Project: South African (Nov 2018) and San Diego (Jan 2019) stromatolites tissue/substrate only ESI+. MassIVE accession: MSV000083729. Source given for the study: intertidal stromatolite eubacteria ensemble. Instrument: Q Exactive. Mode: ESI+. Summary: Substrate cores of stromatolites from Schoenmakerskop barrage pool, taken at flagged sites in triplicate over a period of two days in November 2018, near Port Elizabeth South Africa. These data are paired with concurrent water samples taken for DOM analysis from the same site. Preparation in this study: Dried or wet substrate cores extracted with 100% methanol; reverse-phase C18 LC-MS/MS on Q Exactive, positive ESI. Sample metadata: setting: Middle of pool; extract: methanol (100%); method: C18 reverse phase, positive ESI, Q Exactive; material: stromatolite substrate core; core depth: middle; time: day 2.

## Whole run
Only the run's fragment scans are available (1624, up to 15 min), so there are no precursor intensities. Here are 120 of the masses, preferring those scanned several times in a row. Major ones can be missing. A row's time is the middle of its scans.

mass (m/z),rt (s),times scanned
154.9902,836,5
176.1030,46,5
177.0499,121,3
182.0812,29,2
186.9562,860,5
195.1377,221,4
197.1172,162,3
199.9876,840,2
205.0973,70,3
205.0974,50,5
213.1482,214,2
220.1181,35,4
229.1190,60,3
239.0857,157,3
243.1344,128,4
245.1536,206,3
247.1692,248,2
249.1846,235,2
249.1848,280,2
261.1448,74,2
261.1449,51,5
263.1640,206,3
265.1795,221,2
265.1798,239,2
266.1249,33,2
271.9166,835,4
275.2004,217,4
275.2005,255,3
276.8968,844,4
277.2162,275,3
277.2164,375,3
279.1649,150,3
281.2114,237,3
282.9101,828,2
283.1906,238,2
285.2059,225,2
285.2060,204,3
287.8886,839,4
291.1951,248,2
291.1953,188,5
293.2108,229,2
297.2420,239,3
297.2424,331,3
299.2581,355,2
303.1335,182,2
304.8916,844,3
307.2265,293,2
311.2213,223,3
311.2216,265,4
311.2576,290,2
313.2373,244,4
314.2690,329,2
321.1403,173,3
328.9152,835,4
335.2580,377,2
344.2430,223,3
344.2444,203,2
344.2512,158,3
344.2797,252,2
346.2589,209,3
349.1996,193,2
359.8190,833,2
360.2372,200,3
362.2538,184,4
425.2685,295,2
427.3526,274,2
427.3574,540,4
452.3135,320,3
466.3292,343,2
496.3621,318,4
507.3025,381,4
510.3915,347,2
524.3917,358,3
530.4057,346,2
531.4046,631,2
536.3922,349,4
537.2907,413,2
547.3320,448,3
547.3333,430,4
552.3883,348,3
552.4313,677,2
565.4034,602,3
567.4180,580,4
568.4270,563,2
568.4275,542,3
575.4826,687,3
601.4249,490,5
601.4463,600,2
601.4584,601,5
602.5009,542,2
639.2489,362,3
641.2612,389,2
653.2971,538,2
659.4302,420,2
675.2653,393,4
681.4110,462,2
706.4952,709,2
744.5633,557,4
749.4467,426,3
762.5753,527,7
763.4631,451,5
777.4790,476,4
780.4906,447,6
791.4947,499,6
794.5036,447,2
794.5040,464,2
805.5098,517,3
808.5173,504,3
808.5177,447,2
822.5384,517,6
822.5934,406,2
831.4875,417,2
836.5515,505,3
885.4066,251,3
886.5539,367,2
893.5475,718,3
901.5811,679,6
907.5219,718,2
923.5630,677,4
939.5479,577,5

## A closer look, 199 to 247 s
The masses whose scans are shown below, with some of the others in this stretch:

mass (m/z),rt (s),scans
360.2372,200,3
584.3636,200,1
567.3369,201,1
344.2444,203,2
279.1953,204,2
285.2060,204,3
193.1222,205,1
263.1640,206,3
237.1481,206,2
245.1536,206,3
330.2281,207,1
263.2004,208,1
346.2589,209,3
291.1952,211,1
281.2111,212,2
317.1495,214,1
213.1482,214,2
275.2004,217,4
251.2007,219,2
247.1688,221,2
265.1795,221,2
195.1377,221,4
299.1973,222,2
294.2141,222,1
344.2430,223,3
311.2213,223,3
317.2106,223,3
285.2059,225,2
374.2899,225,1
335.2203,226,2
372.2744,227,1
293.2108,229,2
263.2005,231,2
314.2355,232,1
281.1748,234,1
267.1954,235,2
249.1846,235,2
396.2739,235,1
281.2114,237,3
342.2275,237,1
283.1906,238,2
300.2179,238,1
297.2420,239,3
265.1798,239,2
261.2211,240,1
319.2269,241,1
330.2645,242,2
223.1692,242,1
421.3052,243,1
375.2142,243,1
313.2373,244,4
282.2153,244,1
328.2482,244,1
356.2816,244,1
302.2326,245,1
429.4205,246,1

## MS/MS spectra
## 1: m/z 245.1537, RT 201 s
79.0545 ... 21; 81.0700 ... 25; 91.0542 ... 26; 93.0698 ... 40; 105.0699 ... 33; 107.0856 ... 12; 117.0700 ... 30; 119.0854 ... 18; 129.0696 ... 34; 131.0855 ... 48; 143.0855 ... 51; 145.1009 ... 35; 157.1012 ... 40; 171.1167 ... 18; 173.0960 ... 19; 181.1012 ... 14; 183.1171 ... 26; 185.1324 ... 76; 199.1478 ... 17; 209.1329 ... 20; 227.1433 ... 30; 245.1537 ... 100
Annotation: The ion is C16H21O2+. Estimated probability 1.00.
Peaks:
  245.1537 precursor
  227.1433 C16H19O+ (loss of H2O)
  209.1329 C16H17+ (loss of 2 H2O)
  199.1478 C15H19+ (loss of CH2O2)
  185.1324 C14H17+ (loss of C2H4O2)
  183.1171 C14H15+ (loss of C2H6O2)
  181.1012 C14H13+
  173.0960 C12H13O+ (loss of C4H8O)
  171.1167 C13H15+ (loss of C3H6O2)
  157.1012 C12H13+ (loss of C4H8O2)
  145.1009 C11H13+
  143.0855 C11H11+
  131.0855 C10H11+
  129.0696 C10H9+
  119.0854 C9H11+
  117.0700 C9H9+
  107.0856 C8H11+
  105.0699 C8H9+
  93.0698 C7H9+
  91.0542 C7H7+
  81.0700 C6H9+
  79.0545 C6H7+

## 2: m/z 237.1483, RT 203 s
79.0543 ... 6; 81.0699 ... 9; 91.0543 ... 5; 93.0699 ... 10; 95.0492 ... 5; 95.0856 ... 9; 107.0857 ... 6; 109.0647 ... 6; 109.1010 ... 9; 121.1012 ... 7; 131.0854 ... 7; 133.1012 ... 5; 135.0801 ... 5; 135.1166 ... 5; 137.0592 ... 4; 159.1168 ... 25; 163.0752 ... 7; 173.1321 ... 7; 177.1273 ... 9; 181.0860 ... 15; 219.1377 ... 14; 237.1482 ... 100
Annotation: C14H21O3+; most likely C14H20O3 as [M+H]+. No structure assigned. Estimated probability 0.87.
Peaks:
  237.1482 precursor
  219.1377 C14H19O2+ (loss of H2O)
  181.0860 C10H13O3+ (loss of C4H8)
  177.1273 C12H17O+ (loss of C2H4O2)
  173.1321 C13H17+ (loss of CH2O2 + H2O)
  163.0752 C10H11O2+ (loss of C4H10O)
  159.1168 C12H15+ (loss of C2H6O3)
  137.0592 C8H9O2+
  135.1166 C10H15+
  135.0801 C9H11O+
  133.1012 C10H13+
  131.0854 C10H11+
  109.1010 C8H13+
  109.0647 C7H9O+
  107.0857 C8H11+
  95.0856 C7H11+
  95.0492 C6H7O+
  93.0699 C7H9+
  91.0543 C7H7+
  81.0699 C6H9+
  79.0543 C6H7+

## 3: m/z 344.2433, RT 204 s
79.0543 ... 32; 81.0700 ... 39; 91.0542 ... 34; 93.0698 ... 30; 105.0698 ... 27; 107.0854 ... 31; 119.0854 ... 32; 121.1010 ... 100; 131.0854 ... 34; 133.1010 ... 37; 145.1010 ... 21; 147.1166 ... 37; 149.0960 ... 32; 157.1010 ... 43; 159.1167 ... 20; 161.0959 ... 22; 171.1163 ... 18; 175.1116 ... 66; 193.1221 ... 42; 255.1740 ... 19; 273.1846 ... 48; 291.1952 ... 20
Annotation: C18H34NO5+; most likely C18H30O5 as [M+NH4]+. No structure assigned. Estimated probability 0.93.
Peaks:
  291.1952 C18H27O3+ (loss of 2 H2O + NH3)
  273.1846 C18H25O2+
  255.1740 C18H23O+
  175.1116 C12H15O+
  171.1163 C13H15+
  161.0959 C11H13O+
  159.1167 C12H15+
  157.1010 C12H13+
  149.0960 C10H13O+
  147.1166 C11H15+
  145.1010 C11H13+
  133.1010 C10H13+
  131.0854 C10H11+
  119.0854 C9H11+
  107.0854 C8H11+
  105.0698 C8H9+
  93.0698 C7H9+
  91.0542 C7H7+
  81.0700 C6H9+
  79.0543 C6H7+

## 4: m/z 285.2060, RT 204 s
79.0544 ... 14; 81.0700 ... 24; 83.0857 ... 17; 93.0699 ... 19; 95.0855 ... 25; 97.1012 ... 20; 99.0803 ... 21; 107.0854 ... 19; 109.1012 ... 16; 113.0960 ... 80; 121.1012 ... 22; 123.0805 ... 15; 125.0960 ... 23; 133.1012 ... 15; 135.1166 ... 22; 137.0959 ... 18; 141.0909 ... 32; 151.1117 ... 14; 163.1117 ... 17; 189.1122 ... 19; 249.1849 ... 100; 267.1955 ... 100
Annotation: C16H29O4+; most likely C16H28O4 as [M+H]+. No structure assigned. Estimated probability 0.73.
Peaks:
  267.1955 C16H27O3+ (loss of H2O)
  249.1849 C16H25O2+ (loss of 2 H2O)
  189.1122 C9H17O4+ (loss of C7H12)
  151.1117 C10H15O+
  141.0909 C8H13O2+
  137.0959 C9H13O+
  135.1166 C10H15+
  133.1012 C10H13+
  125.0960 C8H13O+
  123.0805 C8H11O+
  113.0960 C7H13O+
  109.1012 C8H13+
  107.0854 C8H11+
  99.0803 C6H11O+
  97.1012 C7H13+
  95.0855 C7H11+
  93.0699 C7H9+
  83.0857 C6H11+
  81.0700 C6H9+
  79.0544 C6H7+

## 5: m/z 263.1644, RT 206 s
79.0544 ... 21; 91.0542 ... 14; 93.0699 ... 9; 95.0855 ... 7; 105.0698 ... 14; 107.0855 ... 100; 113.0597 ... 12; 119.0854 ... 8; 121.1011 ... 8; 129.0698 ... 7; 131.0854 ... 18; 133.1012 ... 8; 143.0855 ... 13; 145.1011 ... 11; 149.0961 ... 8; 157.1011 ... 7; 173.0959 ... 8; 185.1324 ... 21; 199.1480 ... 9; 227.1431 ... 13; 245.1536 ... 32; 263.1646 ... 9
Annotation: The ion is C16H23O3+. Estimated probability 1.00.
Peaks:
  263.1646 precursor
  245.1536 C16H21O2+ (loss of H2O)
  227.1431 C16H19O+ (loss of 2 H2O)
  199.1480 C15H19+ (loss of CH2O2 + H2O)
  185.1324 C14H17+ (loss of C2H6O3)
  173.0959 C12H13O+ (loss of C4H10O2)
  157.1011 C12H13+
  149.0961 C10H13O+
  145.1011 C11H13+
  143.0855 C11H11+
  133.1012 C10H13+
  131.0854 C10H11+
  129.0698 C10H9+
  119.0854 C9H11+
  113.0597 C6H9O2+
  107.0855 C8H11+
  105.0698 C8H9+
  95.0855 C7H11+
  93.0699 C7H9+
  91.0542 C7H7+
  79.0544 C6H7+

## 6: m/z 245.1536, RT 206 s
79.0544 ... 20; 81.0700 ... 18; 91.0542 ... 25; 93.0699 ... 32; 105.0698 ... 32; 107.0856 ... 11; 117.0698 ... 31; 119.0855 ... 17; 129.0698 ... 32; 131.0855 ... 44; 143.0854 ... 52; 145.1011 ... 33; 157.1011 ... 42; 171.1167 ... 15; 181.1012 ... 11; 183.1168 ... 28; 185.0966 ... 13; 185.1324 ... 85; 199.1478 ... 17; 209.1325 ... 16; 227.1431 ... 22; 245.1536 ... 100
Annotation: The ion is C16H21O2+. Estimated probability 1.00.
Peaks:
  245.1536 precursor
  227.1431 C16H19O+ (loss of H2O)
  209.1325 C16H17+ (loss of 2 H2O)
  199.1478 C15H19+ (loss of CH2O2)
  185.1324 C14H17+ (loss of C2H4O2)
  185.0966 C13H13O+ (loss of C3H8O)
  183.1168 C14H15+ (loss of C2H6O2)
  181.1012 C14H13+
  171.1167 C13H15+ (loss of C3H6O2)
  157.1011 C12H13+ (loss of C4H8O2)
  145.1011 C11H13+
  143.0854 C11H11+
  131.0855 C10H11+
  129.0698 C10H9+
  119.0855 C9H11+
  117.0698 C9H9+
  107.0856 C8H11+
  105.0698 C8H9+
  93.0699 C7H9+
  91.0542 C7H7+
  81.0700 C6H9+
  79.0544 C6H7+

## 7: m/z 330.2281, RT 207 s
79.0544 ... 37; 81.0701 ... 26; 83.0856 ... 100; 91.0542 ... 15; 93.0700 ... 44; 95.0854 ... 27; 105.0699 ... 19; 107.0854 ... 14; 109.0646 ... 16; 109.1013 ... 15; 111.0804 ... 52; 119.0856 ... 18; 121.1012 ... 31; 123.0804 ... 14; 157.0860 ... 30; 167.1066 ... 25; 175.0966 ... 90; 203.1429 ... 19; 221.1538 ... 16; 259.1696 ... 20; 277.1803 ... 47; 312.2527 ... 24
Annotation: Formula candidates: C17H32NO5+, score 0.57. Assuming C17H32NO5+: assigned product ions: 277.1803 C17H25O3+, 259.1696 C17H23O2+, 221.1538 C14H21O2+, 203.1429 C14H19O+, 175.0966 C8H15O4+, 167.1066 C10H15O2+, 157.0860 C8H13O3+, 123.0804 C8H11O+, 119.0856 C9H11+, 111.0804 C7H11O+, 109.1013 C8H13+, 109.0646 C7H9O+, 107.0854 C8H11+, 105.0699 C8H9+, 95.0854 C7H11+, 93.0700 C7H9+, 91.0542 C7H7+, 83.0856 C6H11+, 81.0701 C6H9+, 79.0544 C6H7+.

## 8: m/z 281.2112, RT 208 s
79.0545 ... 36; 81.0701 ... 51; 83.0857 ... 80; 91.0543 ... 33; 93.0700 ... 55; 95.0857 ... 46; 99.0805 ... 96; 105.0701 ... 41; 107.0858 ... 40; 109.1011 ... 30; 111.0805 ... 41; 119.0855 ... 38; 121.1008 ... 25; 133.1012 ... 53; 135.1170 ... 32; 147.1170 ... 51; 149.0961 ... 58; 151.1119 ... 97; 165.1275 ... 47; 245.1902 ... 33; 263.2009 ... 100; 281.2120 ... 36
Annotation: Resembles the [M+H]+ spectrum of 8-[3-oxo-2-[(E)-pent-2-enyl]cyclopenten-1-yl]octanoic acid (CCC=CCC1=C(CCCCCCCC(=O)O)CCC1=O, m/z 293.2111); the precursor differs by -C. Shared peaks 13, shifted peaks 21. That gives C17H28O3 ([M+H]+). The scaffold is a hypothesis.
Peaks:
  281.2120 precursor
  263.2009 C17H27O2+ (loss of H2O)
  245.1902 C17H25O+ (loss of 2 H2O)
  165.1275 C11H17O+
  151.1119 C10H15O+
  149.0961 C10H13O+
  147.1170 C11H15+
  135.1170 C10H15+
  133.1012 C10H13+
  119.0855 C9H11+
  111.0805 C7H11O+
  109.1011 C8H13+
  107.0858 C8H11+
  105.0701 C8H9+
  95.0857 C7H11+
  93.0700 C7H9+
  91.0543 C7H7+
  83.0857 C6H11+
  81.0701 C6H9+
  79.0545 C6H7+

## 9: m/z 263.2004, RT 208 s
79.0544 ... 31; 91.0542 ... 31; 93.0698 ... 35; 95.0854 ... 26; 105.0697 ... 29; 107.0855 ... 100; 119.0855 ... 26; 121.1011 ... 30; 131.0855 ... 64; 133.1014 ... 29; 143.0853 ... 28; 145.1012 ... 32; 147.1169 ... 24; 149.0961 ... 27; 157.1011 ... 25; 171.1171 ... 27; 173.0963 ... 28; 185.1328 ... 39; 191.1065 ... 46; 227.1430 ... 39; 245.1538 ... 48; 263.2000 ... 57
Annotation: Elutes with scan 8, and together they fit one molecule, C17H28O3, as [M+H]+ there and [M+H-H2O]+ here. So this ion is probably C17H27O2+.
Peaks:
  263.2000 precursor
  191.1065 C12H15O2+ (loss of C5H12)
  185.1328 C14H17+
  149.0961 C10H13O+
  147.1169 C11H15+
  145.1012 C11H13+
  143.0853 C11H11+
  133.1014 C10H13+
  131.0855 C10H11+
  119.0855 C9H11+
  107.0855 C8H11+
  105.0697 C8H9+
  95.0854 C7H11+
  93.0698 C7H9+
  91.0542 C7H7+
  79.0544 C6H7+

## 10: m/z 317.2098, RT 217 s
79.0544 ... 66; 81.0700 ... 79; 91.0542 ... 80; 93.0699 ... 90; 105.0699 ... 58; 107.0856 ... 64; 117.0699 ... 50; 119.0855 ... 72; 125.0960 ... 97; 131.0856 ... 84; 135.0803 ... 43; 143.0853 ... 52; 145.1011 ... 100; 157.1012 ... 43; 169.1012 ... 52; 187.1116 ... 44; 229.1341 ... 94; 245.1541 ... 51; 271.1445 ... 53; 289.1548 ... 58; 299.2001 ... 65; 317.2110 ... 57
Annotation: Neutral losses: H2O to 299.2001. Low-mass fragments fit 169.1012 C13H13+, 157.1012 C12H13+, 145.1011 C11H13+, 143.0853 C11H11+, 135.0803 C9H11O+, 131.0856 C10H11+, 125.0960 C8H13O+, 119.0855 C9H11+, 117.0699 C9H9+, 107.0856 C8H11+, 105.0699 C8H9+, 93.0699 C7H9+, 91.0542 C7H7+, 81.0700 C6H9+, 79.0544 C6H7+. Often a marker: 91.0542 (benzyl or tropylium); isomers are possible.

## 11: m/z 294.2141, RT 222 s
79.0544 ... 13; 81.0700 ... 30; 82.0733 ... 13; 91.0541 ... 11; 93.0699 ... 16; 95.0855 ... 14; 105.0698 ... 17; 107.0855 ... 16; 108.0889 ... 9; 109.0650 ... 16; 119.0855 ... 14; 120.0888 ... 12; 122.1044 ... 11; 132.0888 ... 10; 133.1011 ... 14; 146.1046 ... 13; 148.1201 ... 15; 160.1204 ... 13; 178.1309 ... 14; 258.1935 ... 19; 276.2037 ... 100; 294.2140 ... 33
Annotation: The ion is C18H29O3+. The selected precursor is its M+1 isotope peak.

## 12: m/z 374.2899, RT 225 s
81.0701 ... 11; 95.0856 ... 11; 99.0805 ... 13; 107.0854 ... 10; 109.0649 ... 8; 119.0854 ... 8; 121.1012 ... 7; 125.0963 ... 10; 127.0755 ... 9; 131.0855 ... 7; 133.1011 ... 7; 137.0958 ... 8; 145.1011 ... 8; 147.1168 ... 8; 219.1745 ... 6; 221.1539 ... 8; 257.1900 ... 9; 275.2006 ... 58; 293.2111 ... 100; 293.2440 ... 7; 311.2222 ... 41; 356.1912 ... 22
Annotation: Ion formula probably C20H40NO5+. Estimated probability 0.76.
Peaks:
  311.2222 C18H31O4+
  293.2111 C18H29O3+
  275.2006 C18H27O2+
  257.1900 C18H25O+
  147.1168 C11H15+
  145.1011 C11H13+
  137.0958 C9H13O+
  133.1011 C10H13+
  131.0855 C10H11+
  127.0755 C7H11O2+
  125.0963 C8H13O+
  119.0854 C9H11+
  109.0649 C7H9O+
  107.0854 C8H11+
  99.0805 C6H11O+
  95.0856 C7H11+
  81.0701 C6H9+
Ranked candidates for C20H36O5 [M+NH4]+:
  0.07 PGF1alpha (LMFA03010137), CCCCCC(O)C=CC1C(O)CC(O)C1CCCCCCC(=O)O
  0.03 10-decanoyloxy-10-oxodecanoic acid, CCCCCCCCCC(=O)OC(=O)CCCCCCCCC(=O)O
  0.90 something else

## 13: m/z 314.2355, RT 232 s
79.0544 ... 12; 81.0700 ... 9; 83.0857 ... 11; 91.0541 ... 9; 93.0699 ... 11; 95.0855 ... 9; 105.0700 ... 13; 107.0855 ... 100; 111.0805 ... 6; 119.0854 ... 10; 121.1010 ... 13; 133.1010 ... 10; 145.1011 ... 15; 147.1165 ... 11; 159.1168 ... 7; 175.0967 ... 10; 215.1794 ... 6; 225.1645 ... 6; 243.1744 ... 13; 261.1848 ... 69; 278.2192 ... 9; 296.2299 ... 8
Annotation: Low-mass fragments fit 111.0805 C7H11O+, 107.0855 C8H11+, 105.0700 C8H9+, 95.0855 C7H11+, 93.0699 C7H9+, 91.0541 C7H7+, 83.0857 C6H11+, 81.0700 C6H9+, 79.0544 C6H7+.

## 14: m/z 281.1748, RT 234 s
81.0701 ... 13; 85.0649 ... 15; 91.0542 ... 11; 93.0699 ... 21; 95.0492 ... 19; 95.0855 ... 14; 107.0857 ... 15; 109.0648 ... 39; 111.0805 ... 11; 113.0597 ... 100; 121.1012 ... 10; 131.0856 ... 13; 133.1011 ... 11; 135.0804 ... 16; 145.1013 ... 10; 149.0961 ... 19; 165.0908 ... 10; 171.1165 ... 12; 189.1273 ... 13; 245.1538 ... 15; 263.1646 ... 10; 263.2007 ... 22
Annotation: C16H25O4+; most likely C16H24O4 as [M+H]+. No structure assigned. Estimated probability 0.85.
Peaks:
  263.1646 C16H23O3+ (loss of H2O)
  245.1538 C16H21O2+ (loss of 2 H2O)
  189.1273 C13H17O+ (loss of C3H8O3)
  171.1165 C13H15+
  165.0908 C10H13O2+
  149.0961 C10H13O+
  145.1013 C11H13+
  135.0804 C9H11O+
  133.1011 C10H13+
  131.0856 C10H11+
  113.0597 C6H9O2+
  111.0805 C7H11O+
  109.0648 C7H9O+
  107.0857 C8H11+
  95.0855 C7H11+
  95.0492 C6H7O+
  93.0699 C7H9+
  91.0542 C7H7+
  85.0649 C5H9O+
  81.0701 C6H9+

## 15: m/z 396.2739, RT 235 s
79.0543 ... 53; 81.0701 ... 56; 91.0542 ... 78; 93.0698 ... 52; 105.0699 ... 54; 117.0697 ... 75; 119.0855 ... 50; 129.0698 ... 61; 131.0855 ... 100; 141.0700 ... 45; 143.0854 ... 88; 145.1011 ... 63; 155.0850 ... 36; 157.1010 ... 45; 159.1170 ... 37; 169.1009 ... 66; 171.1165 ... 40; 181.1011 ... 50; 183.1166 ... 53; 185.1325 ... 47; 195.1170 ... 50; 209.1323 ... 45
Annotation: The ion is C22H38NO5+. Estimated probability 1.00.
Peaks:
  209.1323 C16H17+
  195.1170 C15H15+
  185.1325 C14H17+
  183.1166 C14H15+
  181.1011 C14H13+
  171.1165 C13H15+
  169.1009 C13H13+
  159.1170 C12H15+
  157.1010 C12H13+
  155.0850 C12H11+
  145.1011 C11H13+
  143.0854 C11H11+
  141.0700 C11H9+
  131.0855 C10H11+
  129.0698 C10H9+
  119.0855 C9H11+
  117.0697 C9H9+
  105.0699 C8H9+
  93.0698 C7H9+
  91.0542 C7H7+
  81.0701 C6H9+
  79.0543 C6H7+

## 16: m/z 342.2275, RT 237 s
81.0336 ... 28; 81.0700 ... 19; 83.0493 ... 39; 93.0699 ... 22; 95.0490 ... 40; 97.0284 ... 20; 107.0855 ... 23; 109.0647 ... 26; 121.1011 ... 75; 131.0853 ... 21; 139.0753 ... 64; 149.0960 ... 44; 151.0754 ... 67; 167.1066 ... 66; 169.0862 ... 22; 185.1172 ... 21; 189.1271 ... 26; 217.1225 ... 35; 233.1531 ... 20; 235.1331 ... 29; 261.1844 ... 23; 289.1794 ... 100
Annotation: C18H32NO5+; most likely C18H28O5 as [M+NH4]+. No structure assigned. Estimated probability 0.98.
Peaks:
  289.1794 C18H25O3+ (loss of 2 H2O + NH3)
  261.1844 C17H25O2+
  233.1531 C15H21O2+
  185.1172 C10H17O3+
  169.0862 C9H13O3+
  167.1066 C10H15O2+
  151.0754 C9H11O2+
  149.0960 C10H13O+
  139.0753 C8H11O2+
  131.0853 C10H11+
  109.0647 C7H9O+
  107.0855 C8H11+
  97.0284 C5H5O2+
  95.0490 C6H7O+
  93.0699 C7H9+
  83.0493 C5H7O+
  81.0700 C6H9+
  81.0336 C5H5O+

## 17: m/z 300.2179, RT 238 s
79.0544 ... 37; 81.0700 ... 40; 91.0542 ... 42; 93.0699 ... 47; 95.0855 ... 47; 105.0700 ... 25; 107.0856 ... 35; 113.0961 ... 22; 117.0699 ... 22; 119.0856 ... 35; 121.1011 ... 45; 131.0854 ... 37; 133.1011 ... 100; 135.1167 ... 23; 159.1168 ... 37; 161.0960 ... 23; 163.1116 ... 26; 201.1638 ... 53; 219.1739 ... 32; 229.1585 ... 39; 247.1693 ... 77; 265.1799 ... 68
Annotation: C16H30NO4+; most likely C16H26O4 as [M+NH4]+. No structure assigned. Estimated probability 0.94.
Peaks:
  265.1799 C16H25O3+ (loss of H2O + NH3)
  247.1693 C16H23O2+ (loss of 2 H2O + NH3)
  229.1585 C16H21O+
  219.1739 C15H23O+
  201.1638 C15H21+
  163.1116 C11H15O+
  161.0960 C11H13O+
  159.1168 C12H15+
  135.1167 C10H15+
  133.1011 C10H13+
  131.0854 C10H11+
  119.0856 C9H11+
  117.0699 C9H9+
  113.0961 C7H13O+
  107.0856 C8H11+
  105.0700 C8H9+
  95.0855 C7H11+
  93.0699 C7H9+
  91.0542 C7H7+
  81.0700 C6H9+
  79.0544 C6H7+

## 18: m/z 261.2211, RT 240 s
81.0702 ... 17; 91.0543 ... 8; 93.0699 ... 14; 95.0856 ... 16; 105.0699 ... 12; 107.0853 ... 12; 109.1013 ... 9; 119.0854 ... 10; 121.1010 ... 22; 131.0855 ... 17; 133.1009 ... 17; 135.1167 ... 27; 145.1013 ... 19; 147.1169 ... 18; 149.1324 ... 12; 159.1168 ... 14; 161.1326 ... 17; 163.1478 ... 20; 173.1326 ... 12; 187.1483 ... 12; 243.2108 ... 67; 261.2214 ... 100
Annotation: The ion is C18H29O+. Estimated probability 1.00.
Peaks:
  261.2214 precursor
  243.2108 C18H27+ (loss of H2O)
  187.1483 C14H19+ (loss of C4H10O)
  173.1326 C13H17+ (loss of C5H12O)
  163.1478 C12H19+ (loss of C6H10O)
  161.1326 C12H17+
  159.1168 C12H15+
  149.1324 C11H17+
  147.1169 C11H15+
  145.1013 C11H13+
  135.1167 C10H15+
  133.1009 C10H13+
  131.0855 C10H11+
  119.0854 C9H11+
  109.1013 C8H13+
  107.0853 C8H11+
  105.0699 C8H9+
  95.0856 C7H11+
  93.0699 C7H9+
  91.0543 C7H7+
  81.0702 C6H9+

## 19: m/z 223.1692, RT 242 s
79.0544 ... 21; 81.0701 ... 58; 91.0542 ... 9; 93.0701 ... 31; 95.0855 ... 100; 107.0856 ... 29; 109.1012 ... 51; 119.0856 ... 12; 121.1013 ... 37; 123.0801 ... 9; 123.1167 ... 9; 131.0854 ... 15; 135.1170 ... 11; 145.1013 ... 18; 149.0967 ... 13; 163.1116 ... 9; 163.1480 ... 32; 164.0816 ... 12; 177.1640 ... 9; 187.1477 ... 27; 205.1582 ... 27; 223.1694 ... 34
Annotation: The ion is C14H23O2+. Estimated probability 1.00.
Peaks:
  223.1694 precursor
  205.1582 C14H21O+ (loss of H2O)
  187.1477 C14H19+ (loss of 2 H2O)
  177.1640 C13H21+ (loss of CH2O2)
  163.1480 C12H19+ (loss of C2H4O2)
  163.1116 C11H15O+ (loss of C3H8O)
  149.0967 C10H13O+ (loss of C4H10O)
  145.1013 C11H13+
  135.1170 C10H15+ (loss of C4H8O2)
  123.1167 C9H15+
  123.0801 C8H11O+
  119.0856 C9H11+
  109.1012 C8H13+
  107.0856 C8H11+
  95.0855 C7H11+
  93.0701 C7H9+
  91.0542 C7H7+
  81.0701 C6H9+
  79.0544 C6H7+

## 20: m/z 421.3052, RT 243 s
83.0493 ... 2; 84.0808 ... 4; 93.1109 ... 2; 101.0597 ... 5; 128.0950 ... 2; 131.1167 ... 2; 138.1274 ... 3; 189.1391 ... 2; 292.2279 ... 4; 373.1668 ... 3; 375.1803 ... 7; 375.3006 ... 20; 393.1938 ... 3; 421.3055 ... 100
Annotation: Neutral losses: CH2O2 to 375.3006. Low-mass fragments fit 138.1274 C9H16N+, 101.0597 C5H9O2+, 84.0808 C5H10N+, 83.0493 C5H7O+. Often a marker: 84.0808 (lysine or pipecolate immonium); isomers are possible.

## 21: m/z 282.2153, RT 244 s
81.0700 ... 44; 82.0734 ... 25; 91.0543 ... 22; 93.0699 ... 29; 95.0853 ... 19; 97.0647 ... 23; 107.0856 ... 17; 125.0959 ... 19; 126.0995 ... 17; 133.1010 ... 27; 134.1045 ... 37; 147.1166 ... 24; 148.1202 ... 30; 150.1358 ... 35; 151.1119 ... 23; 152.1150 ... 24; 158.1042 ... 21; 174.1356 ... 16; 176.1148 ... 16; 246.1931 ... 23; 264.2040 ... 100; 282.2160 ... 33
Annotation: Neutral losses: H2O to 264.2040, 2 H2O to 246.1931. Low-mass fragments fit 81.0700 C6H9+.

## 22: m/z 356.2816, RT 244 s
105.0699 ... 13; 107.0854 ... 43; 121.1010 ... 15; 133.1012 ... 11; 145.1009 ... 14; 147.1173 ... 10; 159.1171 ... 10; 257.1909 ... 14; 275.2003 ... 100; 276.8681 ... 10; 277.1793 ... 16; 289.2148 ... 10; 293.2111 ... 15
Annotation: Low-mass fragments fit 147.1173 C11H15+, 145.1009 C11H13+, 133.1012 C10H13+, 107.0854 C8H11+, 105.0699 C8H9+.

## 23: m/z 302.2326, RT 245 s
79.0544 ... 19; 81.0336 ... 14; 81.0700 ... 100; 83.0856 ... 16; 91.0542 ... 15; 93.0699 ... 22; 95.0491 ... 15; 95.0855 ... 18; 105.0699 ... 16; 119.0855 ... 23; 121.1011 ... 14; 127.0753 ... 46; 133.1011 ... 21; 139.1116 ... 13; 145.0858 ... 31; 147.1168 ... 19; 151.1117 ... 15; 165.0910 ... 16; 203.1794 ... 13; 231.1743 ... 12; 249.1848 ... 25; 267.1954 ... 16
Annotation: The ion is C16H32NO4+. Estimated probability 0.94.
Peaks:
  267.1954 C16H27O3+ (loss of H2O + NH3)
  249.1848 C16H25O2+ (loss of 2 H2O + NH3)
  231.1743 C16H23O+
  203.1794 C15H23+
  165.0910 C10H13O2+
  151.1117 C10H15O+
  147.1168 C11H15+
  145.0858 C7H13O3+
  139.1116 C9H15O+
  133.1011 C10H13+
  127.0753 C7H11O2+
  119.0855 C9H11+
  105.0699 C8H9+
  95.0855 C7H11+
  95.0491 C6H7O+
  93.0699 C7H9+
  91.0542 C7H7+
  83.0856 C6H11+
  81.0700 C6H9+
  81.0336 C5H5O+
  79.0544 C6H7+

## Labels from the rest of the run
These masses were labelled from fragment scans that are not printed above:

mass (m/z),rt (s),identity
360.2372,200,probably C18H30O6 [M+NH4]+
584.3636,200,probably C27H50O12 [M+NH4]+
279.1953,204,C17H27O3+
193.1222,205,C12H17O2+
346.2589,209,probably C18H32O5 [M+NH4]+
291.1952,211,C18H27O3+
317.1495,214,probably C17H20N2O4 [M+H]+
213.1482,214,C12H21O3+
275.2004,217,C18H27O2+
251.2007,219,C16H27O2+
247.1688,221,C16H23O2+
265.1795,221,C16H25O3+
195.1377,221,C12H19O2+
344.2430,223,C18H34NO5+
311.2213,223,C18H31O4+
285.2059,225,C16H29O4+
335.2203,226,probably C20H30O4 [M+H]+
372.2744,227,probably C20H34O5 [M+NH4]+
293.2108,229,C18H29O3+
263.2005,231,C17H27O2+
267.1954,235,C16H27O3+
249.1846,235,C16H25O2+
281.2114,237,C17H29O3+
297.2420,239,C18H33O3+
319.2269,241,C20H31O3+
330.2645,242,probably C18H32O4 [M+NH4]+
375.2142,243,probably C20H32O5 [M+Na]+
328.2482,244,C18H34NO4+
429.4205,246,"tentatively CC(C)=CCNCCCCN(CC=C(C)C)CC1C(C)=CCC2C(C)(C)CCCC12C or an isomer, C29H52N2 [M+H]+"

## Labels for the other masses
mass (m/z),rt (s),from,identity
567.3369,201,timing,probably [M+H]+ of the molecule that gives 584.3636 (C27H50O12)
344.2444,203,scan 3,probably C18H30O5 [M+NH4]+
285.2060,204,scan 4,probably C16H28O4 [M+H]+
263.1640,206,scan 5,C16H23O3+
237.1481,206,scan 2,probably C14H20O3 [M+H]+
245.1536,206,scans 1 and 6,C16H21O2+
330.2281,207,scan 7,not assigned
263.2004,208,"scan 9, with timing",probably [M+H-H2O]+ of the molecule that gives 281.2111 (C17H28O3)
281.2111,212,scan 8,probably C17H28O3 [M+H]+
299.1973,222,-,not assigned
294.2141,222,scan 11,perhaps an isotope peak of C18H29O3+
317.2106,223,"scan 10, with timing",probably [M+H-H2O]+ of the molecule that gives 335.2203 (C20H30O4)
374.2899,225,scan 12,tentatively C20H40NO5+
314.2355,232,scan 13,not assigned
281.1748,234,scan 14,probably C16H24O4 [M+H]+
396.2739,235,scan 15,C22H38NO5+
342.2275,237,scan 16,probably C18H28O5 [M+NH4]+
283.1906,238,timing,probably [M+H]+ of the molecule that gives 300.2179 (C16H26O4)
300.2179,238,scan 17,probably C16H26O4 [M+NH4]+
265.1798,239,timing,probably [M+H-H2O]+ of the molecule that gives 300.2179 (C16H26O4)
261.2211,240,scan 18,C18H29O+
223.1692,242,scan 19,C14H23O2+
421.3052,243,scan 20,not assigned
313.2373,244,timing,probably [M+H]+ of the molecule that gives 330.2645 (C18H32O4)
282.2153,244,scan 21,not assigned
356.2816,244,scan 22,not assigned
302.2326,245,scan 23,C16H32NO4+

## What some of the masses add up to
- At 200 s, 2 masses probably come from one molecule, C27H50O12: 584.3636 [M+NH4]+ and 567.3369 [M+H]+.
- At 212 s, 2 masses probably come from one molecule, C17H28O3: 281.2111 [M+H]+ and 263.2004 [M+H-H2O]+.
- At 226 s, 2 masses probably come from one molecule, C20H30O4: 335.2203 [M+H]+ and 317.2106 [M+H-H2O]+.
- At 238 s, 3 masses probably come from one molecule, C16H26O4: 300.2179 [M+NH4]+, 283.1906 [M+H]+ and 265.1798 [M+H-H2O]+.
- At 242 s, 2 masses probably come from one molecule, C18H32O4: 330.2645 [M+NH4]+ and 313.2373 [M+H]+.